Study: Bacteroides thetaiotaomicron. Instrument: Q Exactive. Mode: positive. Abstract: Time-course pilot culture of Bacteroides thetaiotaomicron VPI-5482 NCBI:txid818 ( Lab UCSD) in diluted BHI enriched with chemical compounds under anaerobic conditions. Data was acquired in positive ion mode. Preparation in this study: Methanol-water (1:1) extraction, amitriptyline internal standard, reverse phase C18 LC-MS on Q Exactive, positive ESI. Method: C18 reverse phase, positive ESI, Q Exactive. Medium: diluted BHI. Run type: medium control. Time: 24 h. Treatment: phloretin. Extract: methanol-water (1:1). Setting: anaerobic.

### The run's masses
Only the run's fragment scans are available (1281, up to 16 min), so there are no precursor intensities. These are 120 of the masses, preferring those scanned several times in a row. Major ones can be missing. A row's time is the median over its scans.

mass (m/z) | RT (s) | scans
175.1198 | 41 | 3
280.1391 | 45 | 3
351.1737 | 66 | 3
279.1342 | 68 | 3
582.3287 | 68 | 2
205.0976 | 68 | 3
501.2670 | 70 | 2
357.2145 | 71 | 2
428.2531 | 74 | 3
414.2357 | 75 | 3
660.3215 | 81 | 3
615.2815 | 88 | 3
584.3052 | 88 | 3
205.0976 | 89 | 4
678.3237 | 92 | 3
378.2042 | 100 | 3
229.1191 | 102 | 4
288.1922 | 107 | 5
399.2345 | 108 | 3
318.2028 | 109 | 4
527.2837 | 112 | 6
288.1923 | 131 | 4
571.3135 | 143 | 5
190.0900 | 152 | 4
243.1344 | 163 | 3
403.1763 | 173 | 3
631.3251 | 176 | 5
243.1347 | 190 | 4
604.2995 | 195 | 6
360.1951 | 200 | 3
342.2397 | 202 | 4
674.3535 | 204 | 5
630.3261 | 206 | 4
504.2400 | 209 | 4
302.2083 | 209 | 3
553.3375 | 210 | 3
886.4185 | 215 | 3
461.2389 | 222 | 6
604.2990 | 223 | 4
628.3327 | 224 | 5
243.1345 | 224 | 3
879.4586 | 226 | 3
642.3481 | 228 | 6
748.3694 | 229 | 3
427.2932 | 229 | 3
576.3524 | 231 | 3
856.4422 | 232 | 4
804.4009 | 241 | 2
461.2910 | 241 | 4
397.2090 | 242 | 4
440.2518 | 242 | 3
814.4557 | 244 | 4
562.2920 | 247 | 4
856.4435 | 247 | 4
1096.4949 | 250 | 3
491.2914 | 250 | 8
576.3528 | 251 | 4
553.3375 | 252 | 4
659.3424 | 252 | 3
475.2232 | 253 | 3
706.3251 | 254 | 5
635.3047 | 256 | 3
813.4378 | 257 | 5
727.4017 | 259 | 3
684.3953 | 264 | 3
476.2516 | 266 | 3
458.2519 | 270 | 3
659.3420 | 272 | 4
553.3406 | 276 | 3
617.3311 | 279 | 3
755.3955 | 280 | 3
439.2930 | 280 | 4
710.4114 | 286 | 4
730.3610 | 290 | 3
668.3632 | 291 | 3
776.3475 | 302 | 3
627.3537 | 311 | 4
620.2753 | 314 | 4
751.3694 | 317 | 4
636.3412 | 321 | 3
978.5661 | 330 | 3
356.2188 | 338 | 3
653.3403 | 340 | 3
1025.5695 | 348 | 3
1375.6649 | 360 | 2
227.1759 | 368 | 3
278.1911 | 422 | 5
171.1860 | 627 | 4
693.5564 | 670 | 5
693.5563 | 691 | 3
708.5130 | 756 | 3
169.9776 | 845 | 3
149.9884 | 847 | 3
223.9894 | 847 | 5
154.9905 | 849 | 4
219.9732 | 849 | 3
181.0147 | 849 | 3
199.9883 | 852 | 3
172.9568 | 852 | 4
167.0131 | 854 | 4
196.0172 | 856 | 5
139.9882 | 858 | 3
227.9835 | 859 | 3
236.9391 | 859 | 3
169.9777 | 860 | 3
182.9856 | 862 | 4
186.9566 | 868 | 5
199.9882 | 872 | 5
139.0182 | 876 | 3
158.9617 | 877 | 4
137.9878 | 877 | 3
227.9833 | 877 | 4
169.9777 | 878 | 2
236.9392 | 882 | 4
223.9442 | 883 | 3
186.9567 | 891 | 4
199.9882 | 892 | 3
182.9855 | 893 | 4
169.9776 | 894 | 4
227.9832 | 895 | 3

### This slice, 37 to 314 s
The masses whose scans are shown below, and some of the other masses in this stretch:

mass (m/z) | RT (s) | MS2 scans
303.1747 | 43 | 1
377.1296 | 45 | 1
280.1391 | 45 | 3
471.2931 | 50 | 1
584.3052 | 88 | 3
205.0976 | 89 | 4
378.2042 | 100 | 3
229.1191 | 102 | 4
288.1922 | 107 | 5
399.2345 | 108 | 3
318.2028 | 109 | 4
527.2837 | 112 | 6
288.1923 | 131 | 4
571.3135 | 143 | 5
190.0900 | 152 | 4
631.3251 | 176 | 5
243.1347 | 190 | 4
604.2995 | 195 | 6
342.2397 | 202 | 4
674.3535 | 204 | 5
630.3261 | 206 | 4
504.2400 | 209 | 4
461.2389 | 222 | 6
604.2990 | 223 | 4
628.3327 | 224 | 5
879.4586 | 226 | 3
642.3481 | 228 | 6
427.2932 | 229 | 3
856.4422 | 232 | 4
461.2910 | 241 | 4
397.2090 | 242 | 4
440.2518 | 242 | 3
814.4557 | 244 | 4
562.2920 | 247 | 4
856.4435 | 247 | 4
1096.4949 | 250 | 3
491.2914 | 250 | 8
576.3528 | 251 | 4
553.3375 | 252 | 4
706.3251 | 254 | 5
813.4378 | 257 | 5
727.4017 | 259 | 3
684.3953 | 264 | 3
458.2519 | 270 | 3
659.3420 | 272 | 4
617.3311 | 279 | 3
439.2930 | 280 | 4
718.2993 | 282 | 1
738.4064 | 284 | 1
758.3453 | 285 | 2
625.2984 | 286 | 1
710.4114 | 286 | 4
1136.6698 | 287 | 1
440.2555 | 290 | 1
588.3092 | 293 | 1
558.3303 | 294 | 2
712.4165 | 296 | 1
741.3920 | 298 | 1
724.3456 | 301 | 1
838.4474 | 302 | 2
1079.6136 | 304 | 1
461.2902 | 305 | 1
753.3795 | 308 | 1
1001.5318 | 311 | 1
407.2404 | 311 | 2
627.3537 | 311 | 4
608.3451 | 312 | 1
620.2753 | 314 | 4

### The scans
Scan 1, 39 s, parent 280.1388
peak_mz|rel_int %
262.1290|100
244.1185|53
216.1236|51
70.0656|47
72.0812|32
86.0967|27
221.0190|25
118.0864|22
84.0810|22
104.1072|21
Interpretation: C11H22NO7+; most likely C11H21NO7 as [M+H]+. No structure assigned. Likely class: Carboxylic acids and derivatives.
Annotated peaks:
262.1290 C11H20NO6+ loss of H2O
244.1185 C11H18NO5+ loss of 2 H2O
216.1236 C10H18NO4+ loss of CH2O2 + H2O
118.0864 C5H12NO2+
104.1072 C5H14NO+
86.0967 C5H12N+
84.0810 C5H10N+
72.0812 C4H10N+
70.0656 C4H8N+
Ranked candidates for C11H21NO7 [M+H]+:
CC(C)C(NCC(=O)C(O)C(O)C(O)CO)C(=O)O: 12%
N-(1-Deoxy-1-fructosyl)valine, CC(C)C(NCC1(O)OC(CO)C(O)C1O)C(=O)O: 8%
N-(1-deoxy-fructopyranos-1-yl)-valine betaine, CC(C)C(NCC1(O)OCC(O)C(O)C1O)C(=O)O: 6%
CC(C)C(NC(C=O)C(O)C(O)C(O)CO)C(=O)O: 5%
not listed: 69%

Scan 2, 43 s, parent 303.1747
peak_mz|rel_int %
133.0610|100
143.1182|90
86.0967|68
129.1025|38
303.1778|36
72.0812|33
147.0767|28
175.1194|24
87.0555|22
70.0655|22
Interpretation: Ion C14H27N2O3S+; neutral C14H26N2O3S, RDBE 3; structure open.
Annotated peaks:
303.1778 C14H27N2O3S+ (precursor)
147.0767 C5H11N2O3+
143.1182 C7H15N2O+
133.0610 C4H9N2O3+
129.1025 C6H13N2O+
87.0555 C3H7N2O+
86.0967 C5H12N+
72.0812 C4H10N+
70.0655 C4H8N+

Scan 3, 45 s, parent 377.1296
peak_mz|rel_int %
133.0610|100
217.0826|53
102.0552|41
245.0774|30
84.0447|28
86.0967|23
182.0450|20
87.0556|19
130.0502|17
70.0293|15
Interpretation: C13H21N4O9+; most likely C13H20N4O9 as [M+H]+. No structure assigned.
Annotated peaks:
245.0774 C9H13N2O6+
217.0826 C8H13N2O5+
182.0450 C8H8NO4+
133.0610 C4H9N2O3+
130.0502 C5H8NO3+
102.0552 C4H8NO2+
87.0556 C3H7N2O+
86.0967 C5H12N+
84.0447 C4H6NO+
70.0293 C3H4NO+
Ranked candidates for C13H20N4O9 [M+H]+:
Asp-Glu-Asn, NC(=O)CC(NC(=O)C(CCC(=O)O)NC(=O)C(N)CC(=O)O)C(=O)O: 46%
Glu-Asp-Asn, NC(=O)CC(NC(=O)C(CC(=O)O)NC(=O)C(N)CCC(=O)O)C(=O)O: 3%
not listed: 51%

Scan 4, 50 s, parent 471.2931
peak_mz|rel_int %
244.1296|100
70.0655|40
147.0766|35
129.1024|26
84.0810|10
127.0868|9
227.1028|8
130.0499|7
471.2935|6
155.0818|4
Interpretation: Ion formula C21H39N6O6+; adduct and structure open.
Annotated peaks:
471.2935 C21H39N6O6+ (precursor)
244.1296 C10H18N3O4+
227.1028 C10H15N2O4+
147.0766 C5H11N2O3+
130.0499 C5H8NO3+
129.1024 C6H13N2O+
127.0868 C6H11N2O+
84.0810 C5H10N+
70.0655 C4H8N+

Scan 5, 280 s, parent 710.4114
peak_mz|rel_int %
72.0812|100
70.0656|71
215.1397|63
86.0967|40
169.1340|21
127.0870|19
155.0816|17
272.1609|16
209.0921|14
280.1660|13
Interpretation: Likely CC(C)CC(NC(=O)C(NC(=O)C1CCCN1C(=O)C(N)CCC(=O)O)C(C)C)C(=O)NCC(=O)N1CCCC1C(=O)NC(C(=O)O)C(C)C or a close isomer (C33H55N7O10, [M+H]+).
Annotated peaks:
280.1660 C14H22N3O3+
272.1609 C12H22N3O4+
215.1397 C10H19N2O3+
209.0921 C10H13N2O3+
169.1340 C9H17N2O+
155.0816 C7H11N2O2+
127.0870 C6H11N2O+
86.0967 C5H12N+
72.0812 C4H10N+
70.0656 C4H8N+

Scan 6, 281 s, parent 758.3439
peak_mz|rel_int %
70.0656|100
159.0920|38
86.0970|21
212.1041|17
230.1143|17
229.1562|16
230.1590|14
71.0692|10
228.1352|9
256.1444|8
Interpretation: By mass alone: 159.0920 C10H11N2+, 86.0970 C5H12N+, 70.0656 C4H8N+. Commonly read as 159.0920 (tryptophan immonium), 86.0970 (leucine or isoleucine immonium), 70.0656 (proline immonium), though other structures fit. Formula: undetermined. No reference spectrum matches.

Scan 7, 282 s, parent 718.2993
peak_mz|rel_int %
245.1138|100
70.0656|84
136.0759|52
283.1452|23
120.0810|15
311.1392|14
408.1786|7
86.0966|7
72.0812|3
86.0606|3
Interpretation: By mass alone: 136.0759 C8H10NO+, 120.0810 C8H10N+, 86.0966 C5H12N+, 70.0656 C4H8N+. Commonly read as 136.0759 (tyrosine immonium), 120.0810 (phenylalanine immonium), 70.0656 (proline immonium), though other structures fit. Tentative formulas, best first: C38H44N3O11+, score 0.17. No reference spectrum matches.

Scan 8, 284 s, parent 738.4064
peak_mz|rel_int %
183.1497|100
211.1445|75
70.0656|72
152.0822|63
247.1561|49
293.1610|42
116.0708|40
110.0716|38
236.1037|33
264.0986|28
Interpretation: C34H56N7O11+; most likely C34H55N7O11 as [M+H]+. No structure assigned.
Annotated peaks:
264.0986 C12H14N3O4+
247.1561 C13H19N4O+
236.1037 C11H14N3O3+
211.1445 C11H19N2O2+
183.1497 C10H19N2O+
152.0822 C7H10N3O+
116.0708 C5H10NO2+
110.0716 C5H8N3+
70.0656 C4H8N+
Ranked candidates for C34H55N7O11 [M+H]+:
CC(C)CC(NC(=O)C1CCCN1C(=O)C(CC(C)C)NC(=O)C(Cc1cnc[nH]1)NCC(=O)C(O)C(O)C(O)CO)C(=O)N1CCCC1C(=O)O (in silico): 13%
not listed: 87%

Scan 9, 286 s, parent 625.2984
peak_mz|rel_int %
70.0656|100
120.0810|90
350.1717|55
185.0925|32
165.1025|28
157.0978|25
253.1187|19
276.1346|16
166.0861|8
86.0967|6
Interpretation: Tentatively NC(=O)CCC(NC(=O)C(N)Cc1ccccc1)C(=O)N1CCCC1C(=O)NC(CO)C(=O)NC(Cc1ccccc1)C(=O)O or a related isomer (C31H40N6O8, [M+H]+). Likely class: Carboxylic acids and derivatives.
Annotated peaks:
350.1717 C17H24N3O5+
276.1346 C14H18N3O3+
253.1187 C12H17N2O4+
185.0925 C8H13N2O3+
166.0861 C9H12NO2+
165.1025 C9H13N2O+
157.0978 C7H13N2O2+
120.0810 C8H10N+
86.0967 C5H12N+
70.0656 C4H8N+

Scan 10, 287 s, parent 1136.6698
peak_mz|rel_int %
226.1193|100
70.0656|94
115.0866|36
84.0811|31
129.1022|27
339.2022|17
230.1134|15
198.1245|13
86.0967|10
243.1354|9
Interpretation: By mass alone: 129.1022 C6H13N2O+, 115.0866 C5H11N2O+, 86.0967 C5H12N+, 84.0811 C5H10N+, 70.0656 C4H8N+. Commonly read as 84.0811 (lysine or pipecolate immonium), 70.0656 (proline immonium), though other structures fit. Formula: undetermined. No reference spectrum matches.

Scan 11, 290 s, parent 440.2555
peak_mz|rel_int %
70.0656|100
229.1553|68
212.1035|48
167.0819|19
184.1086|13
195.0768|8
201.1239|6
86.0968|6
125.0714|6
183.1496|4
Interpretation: Tentative formulas, best first: C25H34N3O4+, score 0.77. The first would be C25H33N3O4 as [M+H]+. Assuming C25H34N3O4+: peaks explained: 229.1553 C11H21N2O3+, 212.1035 C9H14N3O3+, 201.1239 C9H17N2O3+, 195.0768 C9H11N2O3+, 184.1086 C8H14N3O2+, 167.0819 C8H11N2O2+, 125.0714 C6H9N2O+, 86.0968 C5H12N+, 70.0656 C4H8N+. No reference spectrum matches.

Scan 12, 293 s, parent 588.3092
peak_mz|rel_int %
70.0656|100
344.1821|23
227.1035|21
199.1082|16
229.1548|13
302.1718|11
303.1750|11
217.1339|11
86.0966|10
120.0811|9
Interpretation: By mass alone: 120.0811 C8H10N+, 86.0966 C5H12N+, 70.0656 C4H8N+. Commonly read as 70.0656 (proline immonium), though other structures fit. Formula: undetermined. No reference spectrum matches.

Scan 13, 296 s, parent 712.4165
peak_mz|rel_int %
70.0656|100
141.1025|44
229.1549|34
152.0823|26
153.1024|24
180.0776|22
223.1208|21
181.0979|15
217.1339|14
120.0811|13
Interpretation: By mass alone: 153.1024 C8H13N2O+, 152.0823 C7H10N3O+, 141.1025 C7H13N2O+, 120.0811 C8H10N+, 70.0656 C4H8N+. Commonly read as 70.0656 (proline immonium), though other structures fit. Formula: undetermined. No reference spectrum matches.

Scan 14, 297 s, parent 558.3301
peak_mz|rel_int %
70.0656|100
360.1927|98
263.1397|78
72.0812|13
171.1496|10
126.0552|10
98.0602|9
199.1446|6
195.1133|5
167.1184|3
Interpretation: Likely CC(C)C(N)C(=O)NC(C(=O)N1CCCC1C(=O)N1CCCC1C(=O)NC(Cc1ccccc1)C(=O)O)C(C)C or a close isomer (C29H43N5O6, [M+H]+). Likely class: Polypeptides.
Annotated peaks:
360.1927 C19H26N3O4+
263.1397 C14H19N2O3+
199.1446 C10H19N2O2+
195.1133 C10H15N2O2+
171.1496 C9H19N2O+
126.0552 C6H8NO2+
98.0602 C5H8NO+
72.0812 C4H10N+
70.0656 C4H8N+

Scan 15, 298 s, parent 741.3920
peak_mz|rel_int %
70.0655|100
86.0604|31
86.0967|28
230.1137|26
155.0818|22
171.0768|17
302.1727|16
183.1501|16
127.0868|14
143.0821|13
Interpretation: Ion formula probably C36H53N8O9+. A better scan would help confirm this.
Annotated peaks:
230.1137 C9H16N3O4+
183.1501 C10H19N2O+
171.0768 C7H11N2O3+
155.0818 C7H11N2O2+
143.0821 C6H11N2O2+
127.0868 C6H11N2O+
86.0967 C5H12N+
86.0604 C4H8NO+
70.0655 C4H8N+
Ranked candidates for C36H52N8O9 [M+H]+:
CCC(C)C(NC(=O)C1CCCN1C(=O)CNC(=O)C1CCCN1C(=O)C(N)Cc1ccccc1)C(=O)N1CCCC1C(=O)NC(CC(N)=O)C(=O)O: 18%
not listed: 82%

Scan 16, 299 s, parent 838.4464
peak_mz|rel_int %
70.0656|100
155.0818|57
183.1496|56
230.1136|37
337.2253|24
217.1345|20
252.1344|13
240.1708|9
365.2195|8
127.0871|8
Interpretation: Tentatively CCC(C)C(NC(=O)C1CCCN1C(=O)CNC(=O)C1CCCN1C(=O)C(Cc1ccccc1)NC(=O)C1CCCN1)C(=O)N1CCCC1C(=O)NC(CC(N)=O)C(=O)O or a related isomer (C41H59N9O10, [M+H]+).
Annotated peaks:
252.1344 C12H18N3O3+
240.1708 C12H22N3O2+
230.1136 C9H16N3O4+
217.1345 C13H17N2O+
183.1496 C10H19N2O+
155.0818 C7H11N2O2+
127.0871 C6H11N2O+
70.0656 C4H8N+
Ranked candidates for C41H59N9O10 [M+H]+:
CCC(C)C(NC(=O)C1CCCN1C(=O)CNC(=O)C1CCCN1C(=O)C(Cc1ccccc1)NC(=O)C1CCCN1)C(=O)N1CCCC1C(=O)NC(CC(N)=O)C(=O)O: 42%
CC(C)CC(NC(=O)C1CCCN1C(=O)CNC(=O)C1CCCN1C(=O)C(Cc1ccccc1)NC(=O)C1CCCN1)C(=O)N1CCCC1C(=O)NC(CC(N)=O)C(=O)O (in silico): 3%
not listed: 55%

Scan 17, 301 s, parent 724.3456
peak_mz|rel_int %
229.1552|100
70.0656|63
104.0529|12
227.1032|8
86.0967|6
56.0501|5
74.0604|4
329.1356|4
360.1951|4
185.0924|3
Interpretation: By mass alone: 86.0967 C5H12N+, 70.0656 C4H8N+. Commonly read as 70.0656 (proline immonium), though other structures fit. Formula: undetermined. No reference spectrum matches.

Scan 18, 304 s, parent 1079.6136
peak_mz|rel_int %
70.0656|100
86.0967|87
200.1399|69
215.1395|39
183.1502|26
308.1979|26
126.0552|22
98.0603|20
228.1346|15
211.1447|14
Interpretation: Tentatively CCC(C)C(NC(=O)C(N)CC(N)=O)C(=O)N1CCCC1C(=O)N1CCCC1C(=O)NC(CC(C)C)C(=O)NC(C(=O)NC(CCC(N)=O)C(=O)NC(C(=O)N1CCCC1C(=O)NC(C(=O)O)C(C)C)C(C)O)C(C)O or a related isomer (C49H82N12O15, [M+H]+).
Annotated peaks:
308.1979 C16H26N3O3+
228.1346 C10H18N3O3+
215.1395 C10H19N2O3+
211.1447 C11H19N2O2+
200.1399 C9H18N3O2+
183.1502 C10H19N2O+
126.0552 C6H8NO2+
98.0603 C5H8NO+
86.0967 C5H12N+
70.0656 C4H8N+
Ranked candidates for C49H82N12O15 [M+H]+:
CCC(C)C(NC(=O)C(N)CC(N)=O)C(=O)N1CCCC1C(=O)N1CCCC1C(=O)NC(CC(C)C)C(=O)NC(C(=O)NC(CCC(N)=O)C(=O)NC(C(=O)N1CCCC1C(=O)NC(C(=O)O)C(C)C)C(C)O)C(C)O: 25%
not listed: 75%

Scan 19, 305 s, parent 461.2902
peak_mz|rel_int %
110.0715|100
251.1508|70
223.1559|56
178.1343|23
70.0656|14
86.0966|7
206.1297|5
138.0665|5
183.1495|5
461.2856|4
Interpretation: By mass alone: 138.0665 C6H8N3O+, 110.0715 C5H8N3+, 86.0966 C5H12N+, 70.0656 C4H8N+. Commonly read as 110.0715 (histidine immonium), though other structures fit. Formula: undetermined. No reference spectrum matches.

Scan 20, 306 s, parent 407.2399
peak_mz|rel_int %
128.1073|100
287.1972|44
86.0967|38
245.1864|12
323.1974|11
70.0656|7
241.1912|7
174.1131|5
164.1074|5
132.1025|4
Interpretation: Precursor loses C6H10O5 to 245.1864. Tentative formulas, best first: C18H35N2O8+, score 0.66. Assuming C18H35N2O8+: assigned product ions: 323.1974 C17H27N2O4+, 287.1972 C14H27N2O4+, 245.1864 C12H25N2O3+, 241.1912 C13H25N2O2+, 174.1131 C8H16NO3+, 164.1074 C10H14NO+, 128.1073 C7H14NO+, 86.0967 C5H12N+, 70.0656 C4H8N+. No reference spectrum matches.

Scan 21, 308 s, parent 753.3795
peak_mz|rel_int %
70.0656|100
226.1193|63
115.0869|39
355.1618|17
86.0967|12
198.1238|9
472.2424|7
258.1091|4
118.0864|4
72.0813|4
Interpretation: C33H53N8O12+; most likely C33H52N8O12 as [M+H]+. No structure assigned.
Annotated peaks:
258.1091 C10H16N3O5+
226.1193 C10H16N3O3+
198.1238 C9H16N3O2+
118.0864 C5H12NO2+
115.0869 C5H11N2O+
86.0967 C5H12N+
72.0813 C4H10N+
70.0656 C4H8N+
Ranked candidates for C33H52N8O12 [M+H]+:
CC(C)CC(NC(=O)CNC(=O)C1CCC(=O)N1)C(=O)N1CCCC1C(=O)NC(CCC(N)=O)C(=O)NC(CCC(=O)O)C(=O)NC(C(=O)O)C(C)C (in silico): 6%
CCC(C)C(NC(=O)CNC(=O)C1CCC(=O)N1)C(=O)N1CCCC1C(=O)NC(CCC(N)=O)C(=O)NC(CCC(=O)O)C(=O)NC(C(=O)O)C(C)C (in silico): 4%
not listed: 90%

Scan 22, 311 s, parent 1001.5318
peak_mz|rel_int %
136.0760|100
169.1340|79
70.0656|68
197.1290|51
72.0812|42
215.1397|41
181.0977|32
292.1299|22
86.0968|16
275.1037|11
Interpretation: Likely CC(C)CC(NC(=O)C(NC(=O)C1CCCN1C(=O)C(CCC(=O)O)NC(=O)C(CCC(N)=O)NC(=O)C(N)Cc1ccc(O)cc1)C(C)C)C(=O)NCC(=O)N1CCCC1C(=O)NC(C(=O)O)C(C)C or a close isomer (C47H72N10O14, [M+H]+).
Annotated peaks:
292.1299 C14H18N3O4+
215.1397 C10H19N2O3+
197.1290 C10H17N2O2+
181.0977 C9H13N2O2+
169.1340 C9H17N2O+
136.0760 C8H10NO+
86.0968 C5H12N+
72.0812 C4H10N+
70.0656 C4H8N+

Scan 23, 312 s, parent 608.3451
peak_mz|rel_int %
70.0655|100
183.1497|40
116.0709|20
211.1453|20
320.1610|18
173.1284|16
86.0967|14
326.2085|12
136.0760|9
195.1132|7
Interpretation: C28H46N7O8+; most likely C28H45N7O8 as [M+H]+. No structure assigned.
Annotated peaks:
320.1610 C16H22N3O4+
211.1453 C11H19N2O2+
195.1132 C10H15N2O2+
183.1497 C10H19N2O+
173.1284 C8H17N2O2+
136.0760 C8H10NO+
116.0709 C5H10NO2+
86.0967 C5H12N+
70.0655 C4H8N+

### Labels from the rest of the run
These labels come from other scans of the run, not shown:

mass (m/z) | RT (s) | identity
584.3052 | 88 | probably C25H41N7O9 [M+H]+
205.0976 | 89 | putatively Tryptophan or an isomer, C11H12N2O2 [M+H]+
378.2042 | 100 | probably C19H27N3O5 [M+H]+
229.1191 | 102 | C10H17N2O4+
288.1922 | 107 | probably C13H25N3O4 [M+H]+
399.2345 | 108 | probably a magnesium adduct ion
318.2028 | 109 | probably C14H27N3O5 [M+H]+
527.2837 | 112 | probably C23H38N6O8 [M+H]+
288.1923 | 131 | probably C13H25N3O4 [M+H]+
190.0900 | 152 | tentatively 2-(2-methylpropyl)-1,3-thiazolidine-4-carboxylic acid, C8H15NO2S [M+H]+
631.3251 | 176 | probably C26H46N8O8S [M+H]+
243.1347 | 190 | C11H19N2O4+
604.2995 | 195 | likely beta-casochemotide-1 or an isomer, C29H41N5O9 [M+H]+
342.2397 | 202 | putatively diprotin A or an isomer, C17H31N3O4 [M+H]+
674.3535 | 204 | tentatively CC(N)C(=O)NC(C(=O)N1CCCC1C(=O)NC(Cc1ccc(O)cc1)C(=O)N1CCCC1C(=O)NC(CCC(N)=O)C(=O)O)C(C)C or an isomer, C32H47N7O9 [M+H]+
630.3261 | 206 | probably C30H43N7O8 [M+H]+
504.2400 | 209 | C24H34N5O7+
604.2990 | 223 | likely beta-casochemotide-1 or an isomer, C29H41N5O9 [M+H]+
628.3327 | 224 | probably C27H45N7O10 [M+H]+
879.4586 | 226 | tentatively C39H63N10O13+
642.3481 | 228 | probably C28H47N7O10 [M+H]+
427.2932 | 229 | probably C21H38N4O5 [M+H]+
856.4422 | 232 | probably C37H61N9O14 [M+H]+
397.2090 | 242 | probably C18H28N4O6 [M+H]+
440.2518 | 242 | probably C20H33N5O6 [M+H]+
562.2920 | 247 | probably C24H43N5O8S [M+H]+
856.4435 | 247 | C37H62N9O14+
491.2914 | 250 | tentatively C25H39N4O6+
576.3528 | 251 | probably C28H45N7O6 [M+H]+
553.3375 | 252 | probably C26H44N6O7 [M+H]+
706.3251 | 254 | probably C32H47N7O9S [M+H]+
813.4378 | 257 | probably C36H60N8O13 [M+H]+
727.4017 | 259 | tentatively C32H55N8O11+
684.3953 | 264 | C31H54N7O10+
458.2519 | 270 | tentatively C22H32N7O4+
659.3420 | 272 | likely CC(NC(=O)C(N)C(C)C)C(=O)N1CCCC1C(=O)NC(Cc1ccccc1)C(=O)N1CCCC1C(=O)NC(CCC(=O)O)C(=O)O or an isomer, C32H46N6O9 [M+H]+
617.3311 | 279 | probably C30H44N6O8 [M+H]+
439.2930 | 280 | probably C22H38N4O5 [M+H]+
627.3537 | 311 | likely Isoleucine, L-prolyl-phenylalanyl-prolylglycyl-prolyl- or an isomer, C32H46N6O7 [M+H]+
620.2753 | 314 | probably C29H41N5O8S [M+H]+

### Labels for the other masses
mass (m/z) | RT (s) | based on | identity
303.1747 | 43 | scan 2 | C14H27N2O3S+
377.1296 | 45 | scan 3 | probably C13H20N4O9 [M+H]+
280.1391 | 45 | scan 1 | probably C11H21NO7 [M+H]+
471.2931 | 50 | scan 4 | C21H39N6O6+
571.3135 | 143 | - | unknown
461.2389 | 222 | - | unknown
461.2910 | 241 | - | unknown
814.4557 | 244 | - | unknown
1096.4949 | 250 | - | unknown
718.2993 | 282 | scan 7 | unknown
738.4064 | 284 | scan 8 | probably C34H55N7O11 [M+H]+
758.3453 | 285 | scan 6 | unknown
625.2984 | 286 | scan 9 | tentatively NC(=O)CCC(NC(=O)C(N)Cc1ccccc1)C(=O)N1CCCC1C(=O)NC(CO)C(=O)NC(Cc1ccccc1)C(=O)O or an isomer, C31H40N6O8 [M+H]+
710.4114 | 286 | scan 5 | likely CC(C)CC(NC(=O)C(NC(=O)C1CCCN1C(=O)C(N)CCC(=O)O)C(C)C)C(=O)NCC(=O)N1CCCC1C(=O)NC(C(=O)O)C(C)C or an isomer, C33H55N7O10 [M+H]+
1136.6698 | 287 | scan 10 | unknown
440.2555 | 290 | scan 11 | unknown
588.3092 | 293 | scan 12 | unknown
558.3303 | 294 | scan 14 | likely CC(C)C(N)C(=O)NC(C(=O)N1CCCC1C(=O)N1CCCC1C(=O)NC(Cc1ccccc1)C(=O)O)C(C)C or an isomer, C29H43N5O6 [M+H]+
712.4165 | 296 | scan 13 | unknown
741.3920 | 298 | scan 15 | tentatively C36H53N8O9+
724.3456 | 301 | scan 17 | unknown
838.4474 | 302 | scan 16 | tentatively CCC(C)C(NC(=O)C1CCCN1C(=O)CNC(=O)C1CCCN1C(=O)C(Cc1ccccc1)NC(=O)C1CCCN1)C(=O)N1CCCC1C(=O)NC(CC(N)=O)C(=O)O or an isomer, C41H59N9O10 [M+H]+
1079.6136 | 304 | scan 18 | tentatively CCC(C)C(NC(=O)C(N)CC(N)=O)C(=O)N1CCCC1C(=O)N1CCCC1C(=O)NC(CC(C)C)C(=O)NC(C(=O)NC(CCC(N)=O)C(=O)NC(C(=O)N1CCCC1C(=O)NC(C(=O)O)C(C)C)C(C)O)C(C)O or an isomer, C49H82N12O15 [M+H]+
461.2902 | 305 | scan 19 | unknown
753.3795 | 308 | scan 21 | probably C33H52N8O12 [M+H]+
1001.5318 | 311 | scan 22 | likely CC(C)CC(NC(=O)C(NC(=O)C1CCCN1C(=O)C(CCC(=O)O)NC(=O)C(CCC(N)=O)NC(=O)C(N)Cc1ccc(O)cc1)C(C)C)C(=O)NCC(=O)N1CCCC1C(=O)NC(C(=O)O)C(C)C or an isomer, C47H72N10O14 [M+H]+
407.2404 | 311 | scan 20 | unknown
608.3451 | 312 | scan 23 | probably C28H45N7O8 [M+H]+